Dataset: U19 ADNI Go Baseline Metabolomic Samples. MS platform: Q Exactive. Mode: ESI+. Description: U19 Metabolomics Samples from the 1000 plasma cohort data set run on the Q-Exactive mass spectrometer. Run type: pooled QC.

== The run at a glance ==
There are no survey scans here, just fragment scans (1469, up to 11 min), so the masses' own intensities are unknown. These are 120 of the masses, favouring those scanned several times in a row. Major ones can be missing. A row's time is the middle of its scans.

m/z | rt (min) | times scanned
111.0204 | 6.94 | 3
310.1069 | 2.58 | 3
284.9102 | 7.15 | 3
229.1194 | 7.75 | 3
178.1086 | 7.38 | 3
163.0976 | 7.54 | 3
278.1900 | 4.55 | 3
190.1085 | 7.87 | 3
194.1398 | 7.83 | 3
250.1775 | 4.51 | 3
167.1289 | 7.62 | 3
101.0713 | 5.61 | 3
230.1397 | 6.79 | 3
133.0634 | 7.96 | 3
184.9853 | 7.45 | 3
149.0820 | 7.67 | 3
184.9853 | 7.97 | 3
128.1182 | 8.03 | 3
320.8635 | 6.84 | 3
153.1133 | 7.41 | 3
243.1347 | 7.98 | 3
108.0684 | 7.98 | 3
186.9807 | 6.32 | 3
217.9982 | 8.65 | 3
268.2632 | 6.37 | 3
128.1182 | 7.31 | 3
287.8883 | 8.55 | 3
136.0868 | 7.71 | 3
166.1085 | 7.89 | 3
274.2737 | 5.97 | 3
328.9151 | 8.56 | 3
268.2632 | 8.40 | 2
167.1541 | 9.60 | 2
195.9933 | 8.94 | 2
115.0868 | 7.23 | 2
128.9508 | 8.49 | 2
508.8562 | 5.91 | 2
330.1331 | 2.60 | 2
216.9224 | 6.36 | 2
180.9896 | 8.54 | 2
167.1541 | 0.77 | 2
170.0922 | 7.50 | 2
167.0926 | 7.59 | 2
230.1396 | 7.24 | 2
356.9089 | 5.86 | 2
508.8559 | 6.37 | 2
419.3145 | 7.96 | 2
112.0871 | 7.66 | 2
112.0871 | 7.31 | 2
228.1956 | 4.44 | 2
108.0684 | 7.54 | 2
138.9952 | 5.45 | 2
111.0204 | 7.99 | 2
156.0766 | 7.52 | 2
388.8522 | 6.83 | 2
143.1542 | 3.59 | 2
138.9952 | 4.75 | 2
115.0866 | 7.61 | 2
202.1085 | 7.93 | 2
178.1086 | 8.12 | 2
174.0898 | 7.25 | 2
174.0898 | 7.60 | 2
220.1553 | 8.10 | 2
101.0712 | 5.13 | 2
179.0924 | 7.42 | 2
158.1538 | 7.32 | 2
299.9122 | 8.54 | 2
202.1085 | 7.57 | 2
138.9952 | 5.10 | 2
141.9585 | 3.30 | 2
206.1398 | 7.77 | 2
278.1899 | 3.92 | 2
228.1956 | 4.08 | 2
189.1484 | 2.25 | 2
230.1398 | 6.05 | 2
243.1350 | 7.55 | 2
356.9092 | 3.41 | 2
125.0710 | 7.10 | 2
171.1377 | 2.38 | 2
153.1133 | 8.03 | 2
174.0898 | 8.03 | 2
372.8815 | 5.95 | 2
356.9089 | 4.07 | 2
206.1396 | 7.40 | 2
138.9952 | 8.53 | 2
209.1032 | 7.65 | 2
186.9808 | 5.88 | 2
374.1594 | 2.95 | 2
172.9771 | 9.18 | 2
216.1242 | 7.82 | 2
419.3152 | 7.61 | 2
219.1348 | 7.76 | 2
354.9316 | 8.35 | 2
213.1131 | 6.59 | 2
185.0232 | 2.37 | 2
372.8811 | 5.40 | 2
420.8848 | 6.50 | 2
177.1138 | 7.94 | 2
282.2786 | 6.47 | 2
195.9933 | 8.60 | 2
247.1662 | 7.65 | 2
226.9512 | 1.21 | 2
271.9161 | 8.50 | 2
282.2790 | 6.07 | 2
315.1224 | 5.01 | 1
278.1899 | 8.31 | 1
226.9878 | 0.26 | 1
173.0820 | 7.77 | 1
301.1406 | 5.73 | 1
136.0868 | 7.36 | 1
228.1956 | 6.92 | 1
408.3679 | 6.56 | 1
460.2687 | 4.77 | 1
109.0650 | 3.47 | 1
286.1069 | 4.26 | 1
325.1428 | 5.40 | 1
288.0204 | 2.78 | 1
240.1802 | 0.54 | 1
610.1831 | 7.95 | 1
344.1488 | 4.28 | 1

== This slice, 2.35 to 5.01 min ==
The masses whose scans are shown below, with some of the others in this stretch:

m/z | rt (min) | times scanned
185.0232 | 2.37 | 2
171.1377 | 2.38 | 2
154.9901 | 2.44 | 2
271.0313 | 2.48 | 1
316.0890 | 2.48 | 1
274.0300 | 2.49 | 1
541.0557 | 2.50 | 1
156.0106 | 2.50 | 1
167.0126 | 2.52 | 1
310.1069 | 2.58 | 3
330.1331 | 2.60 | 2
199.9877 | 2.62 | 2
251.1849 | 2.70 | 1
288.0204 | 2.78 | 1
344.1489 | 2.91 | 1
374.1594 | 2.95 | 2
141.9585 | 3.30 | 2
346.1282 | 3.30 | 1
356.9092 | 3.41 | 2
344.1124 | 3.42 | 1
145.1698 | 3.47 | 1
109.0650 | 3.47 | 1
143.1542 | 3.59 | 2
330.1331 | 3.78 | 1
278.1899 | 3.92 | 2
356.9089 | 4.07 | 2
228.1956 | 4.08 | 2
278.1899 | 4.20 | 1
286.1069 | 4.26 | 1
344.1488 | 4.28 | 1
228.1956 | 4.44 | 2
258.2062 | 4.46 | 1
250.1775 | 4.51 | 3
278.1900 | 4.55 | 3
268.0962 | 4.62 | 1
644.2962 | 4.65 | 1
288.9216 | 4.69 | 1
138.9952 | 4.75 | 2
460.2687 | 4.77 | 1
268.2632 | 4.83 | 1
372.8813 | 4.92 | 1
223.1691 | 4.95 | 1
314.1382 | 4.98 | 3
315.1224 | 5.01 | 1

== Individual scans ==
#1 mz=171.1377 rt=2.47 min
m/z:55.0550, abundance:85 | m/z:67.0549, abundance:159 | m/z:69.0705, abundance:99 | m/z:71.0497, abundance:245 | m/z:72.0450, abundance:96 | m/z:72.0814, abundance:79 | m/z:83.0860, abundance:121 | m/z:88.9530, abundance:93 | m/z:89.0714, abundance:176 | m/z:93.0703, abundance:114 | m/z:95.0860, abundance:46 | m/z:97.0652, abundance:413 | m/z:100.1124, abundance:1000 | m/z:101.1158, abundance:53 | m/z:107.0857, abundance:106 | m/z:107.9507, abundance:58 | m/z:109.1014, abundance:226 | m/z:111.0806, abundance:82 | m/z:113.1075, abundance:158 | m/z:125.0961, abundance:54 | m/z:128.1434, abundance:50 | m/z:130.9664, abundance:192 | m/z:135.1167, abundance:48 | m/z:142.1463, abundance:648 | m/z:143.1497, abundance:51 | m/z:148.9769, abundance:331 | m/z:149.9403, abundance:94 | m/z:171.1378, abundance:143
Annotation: Peaks explained: 109.1014 C8H13+, 97.0652 C6H9O+, 71.0497 C4H7O+, 67.0549 C5H7+. C10H19O2+; most likely C10H18O2 as [M+H]+. No structure assigned. Much of the strong signal is not assigned to this ion.

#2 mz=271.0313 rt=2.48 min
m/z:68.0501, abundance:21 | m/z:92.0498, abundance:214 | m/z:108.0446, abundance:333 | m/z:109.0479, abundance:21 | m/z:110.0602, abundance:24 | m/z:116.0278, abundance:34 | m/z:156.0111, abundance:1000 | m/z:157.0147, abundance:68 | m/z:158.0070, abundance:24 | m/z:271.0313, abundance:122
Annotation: Assigned product ions: 156.0111 C6H6NO2S+, 116.0278 C3H6N3S+, 108.0446 C6H6NO+, 92.0498 C6H6N+. [M+H]+, C9H10N4O2S2, Cc1nnc(NS(=O)(=O)c2ccc(N)cc2)s1, sulfamethizole [level 2]

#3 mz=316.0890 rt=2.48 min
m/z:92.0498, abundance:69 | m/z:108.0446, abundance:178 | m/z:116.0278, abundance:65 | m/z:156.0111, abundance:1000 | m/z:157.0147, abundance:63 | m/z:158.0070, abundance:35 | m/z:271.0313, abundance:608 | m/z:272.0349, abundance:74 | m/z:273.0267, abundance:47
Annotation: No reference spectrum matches. No confident formula. Losses from the precursor: C2H7N to 271.0313. Small ions: 108.0446 C6H6NO+, 92.0498 C6H6N+.

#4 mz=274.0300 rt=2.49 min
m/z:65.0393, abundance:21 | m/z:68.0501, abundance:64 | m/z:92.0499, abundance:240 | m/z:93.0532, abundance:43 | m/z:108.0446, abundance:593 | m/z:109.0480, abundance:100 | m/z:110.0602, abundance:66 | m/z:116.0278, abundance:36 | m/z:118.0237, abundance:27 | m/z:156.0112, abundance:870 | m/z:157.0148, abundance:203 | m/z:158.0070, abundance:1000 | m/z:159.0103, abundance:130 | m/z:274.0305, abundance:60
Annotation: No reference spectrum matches. No confident formula. Small ions: 108.0446 C6H6NO+, 92.0499 C6H6N+.

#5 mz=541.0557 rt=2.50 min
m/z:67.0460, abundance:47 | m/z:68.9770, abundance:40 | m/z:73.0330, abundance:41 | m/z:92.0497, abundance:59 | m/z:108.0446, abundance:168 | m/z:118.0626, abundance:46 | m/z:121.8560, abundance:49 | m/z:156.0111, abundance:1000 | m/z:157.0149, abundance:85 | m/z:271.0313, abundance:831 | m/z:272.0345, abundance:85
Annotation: Appears at about the same time as scan 2, and the two masses fit one molecule, C9H10N4O2S2, as [M+H]+ there and [2M+H]+ here. From this scan alone: The ion at 271.0313 would be the monomer if this is a proton-bound dimer. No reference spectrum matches. No confident formula. Small ions: 108.0446 C6H6NO+, 92.0497 C6H6N+.

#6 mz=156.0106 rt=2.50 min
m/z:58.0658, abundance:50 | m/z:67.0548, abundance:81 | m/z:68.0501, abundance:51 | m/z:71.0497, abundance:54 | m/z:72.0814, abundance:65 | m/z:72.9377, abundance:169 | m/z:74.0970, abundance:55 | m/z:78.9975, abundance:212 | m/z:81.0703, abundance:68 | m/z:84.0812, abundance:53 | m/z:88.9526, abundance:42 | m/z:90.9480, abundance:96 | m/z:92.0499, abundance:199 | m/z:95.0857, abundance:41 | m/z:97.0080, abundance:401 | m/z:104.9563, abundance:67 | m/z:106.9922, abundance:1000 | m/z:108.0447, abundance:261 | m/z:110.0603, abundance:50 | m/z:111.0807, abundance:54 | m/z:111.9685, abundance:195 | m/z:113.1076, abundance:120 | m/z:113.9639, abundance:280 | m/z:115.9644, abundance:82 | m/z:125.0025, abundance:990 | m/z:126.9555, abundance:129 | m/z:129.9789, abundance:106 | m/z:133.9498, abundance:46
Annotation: Tentative composition C6H6NO2S+. This scan alone may not settle the call. Much of the strong signal is not assigned to this ion.

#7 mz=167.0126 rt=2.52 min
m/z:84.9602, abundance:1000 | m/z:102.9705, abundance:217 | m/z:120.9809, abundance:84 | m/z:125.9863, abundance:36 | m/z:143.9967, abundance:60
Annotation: Likely inorganic or metal-containing ion. (p = 0.80)

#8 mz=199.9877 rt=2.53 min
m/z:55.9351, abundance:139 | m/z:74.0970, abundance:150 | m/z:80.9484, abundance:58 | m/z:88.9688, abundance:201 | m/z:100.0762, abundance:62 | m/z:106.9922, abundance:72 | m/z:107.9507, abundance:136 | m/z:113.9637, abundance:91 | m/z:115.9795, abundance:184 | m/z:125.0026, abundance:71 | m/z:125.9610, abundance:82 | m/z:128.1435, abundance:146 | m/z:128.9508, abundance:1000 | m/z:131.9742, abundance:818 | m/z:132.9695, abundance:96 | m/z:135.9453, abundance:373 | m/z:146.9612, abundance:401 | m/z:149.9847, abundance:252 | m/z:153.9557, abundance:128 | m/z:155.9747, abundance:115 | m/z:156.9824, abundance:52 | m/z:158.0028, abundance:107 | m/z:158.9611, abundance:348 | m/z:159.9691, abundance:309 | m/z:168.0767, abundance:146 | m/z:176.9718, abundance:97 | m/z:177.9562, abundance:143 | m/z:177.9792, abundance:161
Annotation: Likely inorganic or metal-containing ion. (p = 0.80)

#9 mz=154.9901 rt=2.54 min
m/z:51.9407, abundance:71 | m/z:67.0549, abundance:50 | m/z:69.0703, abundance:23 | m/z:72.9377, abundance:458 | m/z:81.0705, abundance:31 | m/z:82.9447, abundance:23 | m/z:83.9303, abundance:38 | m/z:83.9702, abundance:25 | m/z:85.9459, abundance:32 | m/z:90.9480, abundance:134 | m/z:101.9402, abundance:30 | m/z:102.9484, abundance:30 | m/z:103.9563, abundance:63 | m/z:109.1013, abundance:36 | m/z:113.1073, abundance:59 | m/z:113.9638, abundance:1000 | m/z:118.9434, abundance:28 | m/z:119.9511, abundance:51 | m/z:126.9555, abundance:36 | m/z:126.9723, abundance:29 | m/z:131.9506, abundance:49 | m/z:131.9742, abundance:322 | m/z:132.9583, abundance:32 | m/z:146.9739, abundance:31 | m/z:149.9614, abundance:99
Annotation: Likely inorganic or metal-containing ion. (p = 0.80)

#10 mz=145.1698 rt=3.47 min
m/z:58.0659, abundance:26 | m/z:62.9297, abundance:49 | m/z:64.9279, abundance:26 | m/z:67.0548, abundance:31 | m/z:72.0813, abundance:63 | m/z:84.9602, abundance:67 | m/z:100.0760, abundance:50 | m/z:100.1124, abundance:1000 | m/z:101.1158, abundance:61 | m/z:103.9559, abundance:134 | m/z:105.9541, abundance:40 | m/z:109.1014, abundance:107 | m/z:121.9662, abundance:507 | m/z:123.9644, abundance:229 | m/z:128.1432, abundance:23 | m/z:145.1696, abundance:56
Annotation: Assigned ions: 100.1124 C6H14N+, 72.0813 C4H10N+. C8H21N2+; most likely C8H20N2 as [M+H]+. No structure assigned. (p = 0.91). Class: Organonitrogen compounds.
Candidates for C8H20N2 [M+H]+, with the chance of each:
  N,N'-diethylbutane-1,4-diamine, CCNCCCCNCC: 27%
  something else: 73%

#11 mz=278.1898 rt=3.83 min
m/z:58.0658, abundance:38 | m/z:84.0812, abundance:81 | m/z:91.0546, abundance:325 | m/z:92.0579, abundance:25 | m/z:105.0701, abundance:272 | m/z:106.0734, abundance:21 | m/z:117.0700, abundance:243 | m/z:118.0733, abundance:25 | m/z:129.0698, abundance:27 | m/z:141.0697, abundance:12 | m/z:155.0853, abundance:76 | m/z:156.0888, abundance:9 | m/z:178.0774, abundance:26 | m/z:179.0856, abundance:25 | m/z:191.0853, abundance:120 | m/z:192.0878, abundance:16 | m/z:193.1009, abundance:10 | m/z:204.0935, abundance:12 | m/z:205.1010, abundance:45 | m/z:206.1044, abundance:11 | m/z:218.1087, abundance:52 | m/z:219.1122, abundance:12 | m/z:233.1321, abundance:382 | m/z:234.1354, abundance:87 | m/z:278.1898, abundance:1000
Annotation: Assigned product ions: 233.1321 C18H17+, 91.0546 C7H7+. Ion formula C20H24N+; adduct and structure open. (p = 1.00)

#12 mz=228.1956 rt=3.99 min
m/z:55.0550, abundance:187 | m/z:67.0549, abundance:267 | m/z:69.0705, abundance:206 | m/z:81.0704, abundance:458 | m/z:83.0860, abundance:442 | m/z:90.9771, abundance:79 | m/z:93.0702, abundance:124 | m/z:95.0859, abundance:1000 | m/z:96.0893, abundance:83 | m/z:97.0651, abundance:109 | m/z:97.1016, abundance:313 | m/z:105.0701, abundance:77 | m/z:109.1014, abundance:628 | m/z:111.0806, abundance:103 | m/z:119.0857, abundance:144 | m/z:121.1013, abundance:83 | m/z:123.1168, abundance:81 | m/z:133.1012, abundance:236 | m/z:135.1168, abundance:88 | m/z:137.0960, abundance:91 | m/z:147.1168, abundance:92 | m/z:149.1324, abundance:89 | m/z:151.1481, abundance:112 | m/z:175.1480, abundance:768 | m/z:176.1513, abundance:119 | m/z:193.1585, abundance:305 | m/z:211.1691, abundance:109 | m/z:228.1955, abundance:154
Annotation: Peaks explained: 175.1480 C13H19+, 109.1014 C8H13+, 97.1016 C7H13+, 95.0859 C7H11+, 83.0860 C6H11+, 81.0704 C6H9+. Ion formula C13H26NO2+; adduct and structure open. (p = 1.00)

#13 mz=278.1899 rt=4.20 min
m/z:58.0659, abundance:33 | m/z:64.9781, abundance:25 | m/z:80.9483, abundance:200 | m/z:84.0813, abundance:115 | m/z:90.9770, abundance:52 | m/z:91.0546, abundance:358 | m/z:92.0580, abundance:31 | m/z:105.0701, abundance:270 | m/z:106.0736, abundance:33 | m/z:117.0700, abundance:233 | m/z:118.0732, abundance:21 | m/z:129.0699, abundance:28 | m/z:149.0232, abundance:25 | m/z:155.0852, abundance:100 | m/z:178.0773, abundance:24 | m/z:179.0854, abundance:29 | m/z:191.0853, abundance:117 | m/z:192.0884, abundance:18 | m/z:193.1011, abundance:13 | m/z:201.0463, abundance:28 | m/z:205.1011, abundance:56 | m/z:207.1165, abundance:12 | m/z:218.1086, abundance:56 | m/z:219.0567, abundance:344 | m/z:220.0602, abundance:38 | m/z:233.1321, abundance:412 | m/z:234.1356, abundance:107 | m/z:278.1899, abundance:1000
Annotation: Peaks explained: 233.1321 C18H17+, 105.0701 C8H9+, 91.0546 C7H7+. Ion formula C20H24N+; adduct and structure open. (p = 1.00)

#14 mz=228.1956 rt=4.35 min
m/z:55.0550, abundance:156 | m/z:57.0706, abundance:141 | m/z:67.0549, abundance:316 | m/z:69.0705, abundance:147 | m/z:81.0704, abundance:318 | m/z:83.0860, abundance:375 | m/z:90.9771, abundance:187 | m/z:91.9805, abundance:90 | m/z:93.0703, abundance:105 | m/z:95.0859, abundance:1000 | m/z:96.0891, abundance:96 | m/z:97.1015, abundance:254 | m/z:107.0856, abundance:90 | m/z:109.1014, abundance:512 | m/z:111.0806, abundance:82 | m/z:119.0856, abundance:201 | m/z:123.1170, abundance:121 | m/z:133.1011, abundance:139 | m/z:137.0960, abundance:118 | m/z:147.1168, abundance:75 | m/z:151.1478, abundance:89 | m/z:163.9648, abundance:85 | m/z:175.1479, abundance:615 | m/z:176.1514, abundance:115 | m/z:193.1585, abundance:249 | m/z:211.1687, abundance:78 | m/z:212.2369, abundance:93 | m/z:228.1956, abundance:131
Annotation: Assigned product ions: 175.1479 C13H19+, 95.0859 C7H11+. Ion formula C13H26NO2+; adduct and structure open. (p = 1.00)

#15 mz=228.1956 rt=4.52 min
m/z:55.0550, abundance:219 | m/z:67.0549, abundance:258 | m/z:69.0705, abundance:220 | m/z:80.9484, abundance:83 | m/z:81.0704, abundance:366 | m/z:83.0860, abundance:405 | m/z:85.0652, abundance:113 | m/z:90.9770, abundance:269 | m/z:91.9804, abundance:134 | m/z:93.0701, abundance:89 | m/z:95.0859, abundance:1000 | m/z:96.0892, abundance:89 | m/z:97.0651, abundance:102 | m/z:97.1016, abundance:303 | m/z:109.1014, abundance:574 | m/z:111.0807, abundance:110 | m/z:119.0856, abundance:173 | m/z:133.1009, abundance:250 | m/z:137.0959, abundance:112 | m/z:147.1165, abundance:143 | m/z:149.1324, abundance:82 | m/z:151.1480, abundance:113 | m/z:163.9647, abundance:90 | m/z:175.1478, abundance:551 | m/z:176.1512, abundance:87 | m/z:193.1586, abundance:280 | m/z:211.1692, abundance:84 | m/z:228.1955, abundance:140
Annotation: Assigned ions: 175.1478 C13H19+, 109.1014 C8H13+, 95.0859 C7H11+, 83.0860 C6H11+. Ion formula C13H26NO2+; adduct and structure open. (p = 1.00)

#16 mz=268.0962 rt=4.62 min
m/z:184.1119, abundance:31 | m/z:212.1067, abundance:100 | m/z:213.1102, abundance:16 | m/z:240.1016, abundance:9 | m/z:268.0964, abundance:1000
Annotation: Fragments: 212.1067 C14H14NO+, 184.1119 C13H14N+. Ion formula C16H14NO3+; adduct and structure open. (p = 0.99)

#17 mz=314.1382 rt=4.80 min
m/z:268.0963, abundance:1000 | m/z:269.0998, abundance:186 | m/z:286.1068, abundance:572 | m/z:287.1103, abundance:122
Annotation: Assigned product ions: 286.1068 C16H16NO4+, 268.0963 C16H14NO3+. Best structure, with high confidence: Coumarin 314, CCOC(=O)c1cc2cc3c4c(c2oc1=O)CCCN4CCC3 (C18H19NO4, [M+H]+). (p = 0.95). Class: Coumarins and derivatives.
Candidates for C18H19NO4 [M+H]+, with the chance of each:
  Coumarin 314, CCOC(=O)c1cc2cc3c4c(c2oc1=O)CCCN4CCC3: 95%
  something else: 5%

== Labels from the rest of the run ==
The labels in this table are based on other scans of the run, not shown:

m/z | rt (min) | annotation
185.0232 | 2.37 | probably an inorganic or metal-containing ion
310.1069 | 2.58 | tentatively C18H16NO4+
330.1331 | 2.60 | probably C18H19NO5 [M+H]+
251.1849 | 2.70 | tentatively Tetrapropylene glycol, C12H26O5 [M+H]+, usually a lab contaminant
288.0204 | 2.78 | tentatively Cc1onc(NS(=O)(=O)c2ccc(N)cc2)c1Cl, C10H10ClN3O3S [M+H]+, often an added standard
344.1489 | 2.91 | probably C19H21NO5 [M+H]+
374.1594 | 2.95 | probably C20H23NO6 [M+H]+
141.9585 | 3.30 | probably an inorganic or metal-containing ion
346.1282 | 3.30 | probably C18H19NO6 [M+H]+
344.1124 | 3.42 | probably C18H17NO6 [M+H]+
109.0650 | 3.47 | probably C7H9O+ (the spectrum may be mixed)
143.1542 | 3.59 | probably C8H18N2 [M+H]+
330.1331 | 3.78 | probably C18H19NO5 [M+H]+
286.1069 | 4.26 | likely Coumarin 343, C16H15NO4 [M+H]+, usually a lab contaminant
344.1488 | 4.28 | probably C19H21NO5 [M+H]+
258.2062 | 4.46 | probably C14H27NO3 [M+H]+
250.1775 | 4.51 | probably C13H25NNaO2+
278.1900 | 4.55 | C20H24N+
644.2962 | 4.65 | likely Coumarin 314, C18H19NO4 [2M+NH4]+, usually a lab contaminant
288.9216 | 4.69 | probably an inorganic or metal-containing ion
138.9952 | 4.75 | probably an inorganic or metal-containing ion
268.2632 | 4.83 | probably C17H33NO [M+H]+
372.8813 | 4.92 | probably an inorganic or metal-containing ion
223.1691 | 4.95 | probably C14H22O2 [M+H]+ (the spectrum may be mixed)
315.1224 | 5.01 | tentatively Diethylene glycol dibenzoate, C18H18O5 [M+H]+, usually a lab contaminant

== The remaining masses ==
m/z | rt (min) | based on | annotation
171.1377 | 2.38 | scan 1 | probably C10H18O2 [M+H]+ (the spectrum may be mixed)
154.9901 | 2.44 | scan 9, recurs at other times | probably an inorganic or metal-containing ion (perhaps background, or a peak's tail)
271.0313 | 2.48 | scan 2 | putatively sulfamethizole, C9H10N4O2S2 [M+H]+, often an added standard
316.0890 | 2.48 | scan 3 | unknown
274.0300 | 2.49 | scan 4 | unknown
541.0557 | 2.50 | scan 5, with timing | probably [2M+H]+ of the molecule that gives 271.0313 (putatively sulfamethizole), often an added standard
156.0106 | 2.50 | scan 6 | tentatively C6H6NO2S+ (the spectrum may be mixed)
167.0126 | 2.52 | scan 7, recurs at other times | probably an inorganic or metal-containing ion (perhaps background, or a peak's tail)
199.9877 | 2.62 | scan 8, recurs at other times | probably an inorganic or metal-containing ion (perhaps background, or a peak's tail)
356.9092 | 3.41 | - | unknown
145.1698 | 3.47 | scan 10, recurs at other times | probably C8H20N2 [M+H]+ (perhaps background, or a peak's tail)
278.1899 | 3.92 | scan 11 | C20H24N+
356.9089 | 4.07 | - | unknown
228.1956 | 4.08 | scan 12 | C13H26NO2+
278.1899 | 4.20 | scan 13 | C20H24N+
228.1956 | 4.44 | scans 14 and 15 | C13H26NO2+
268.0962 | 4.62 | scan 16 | C16H14NO3+
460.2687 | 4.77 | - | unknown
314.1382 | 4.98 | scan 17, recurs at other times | Coumarin 314, C18H19NO4 [M+H]+, usually a lab contaminant (perhaps background, or a peak's tail)

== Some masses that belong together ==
- At 2.48 min, 2 masses probably come from one molecule, putatively sulfamethizole (C9H10N4O2S2), often an added standard: 271.0313 [M+H]+ and 541.0557 [2M+H]+.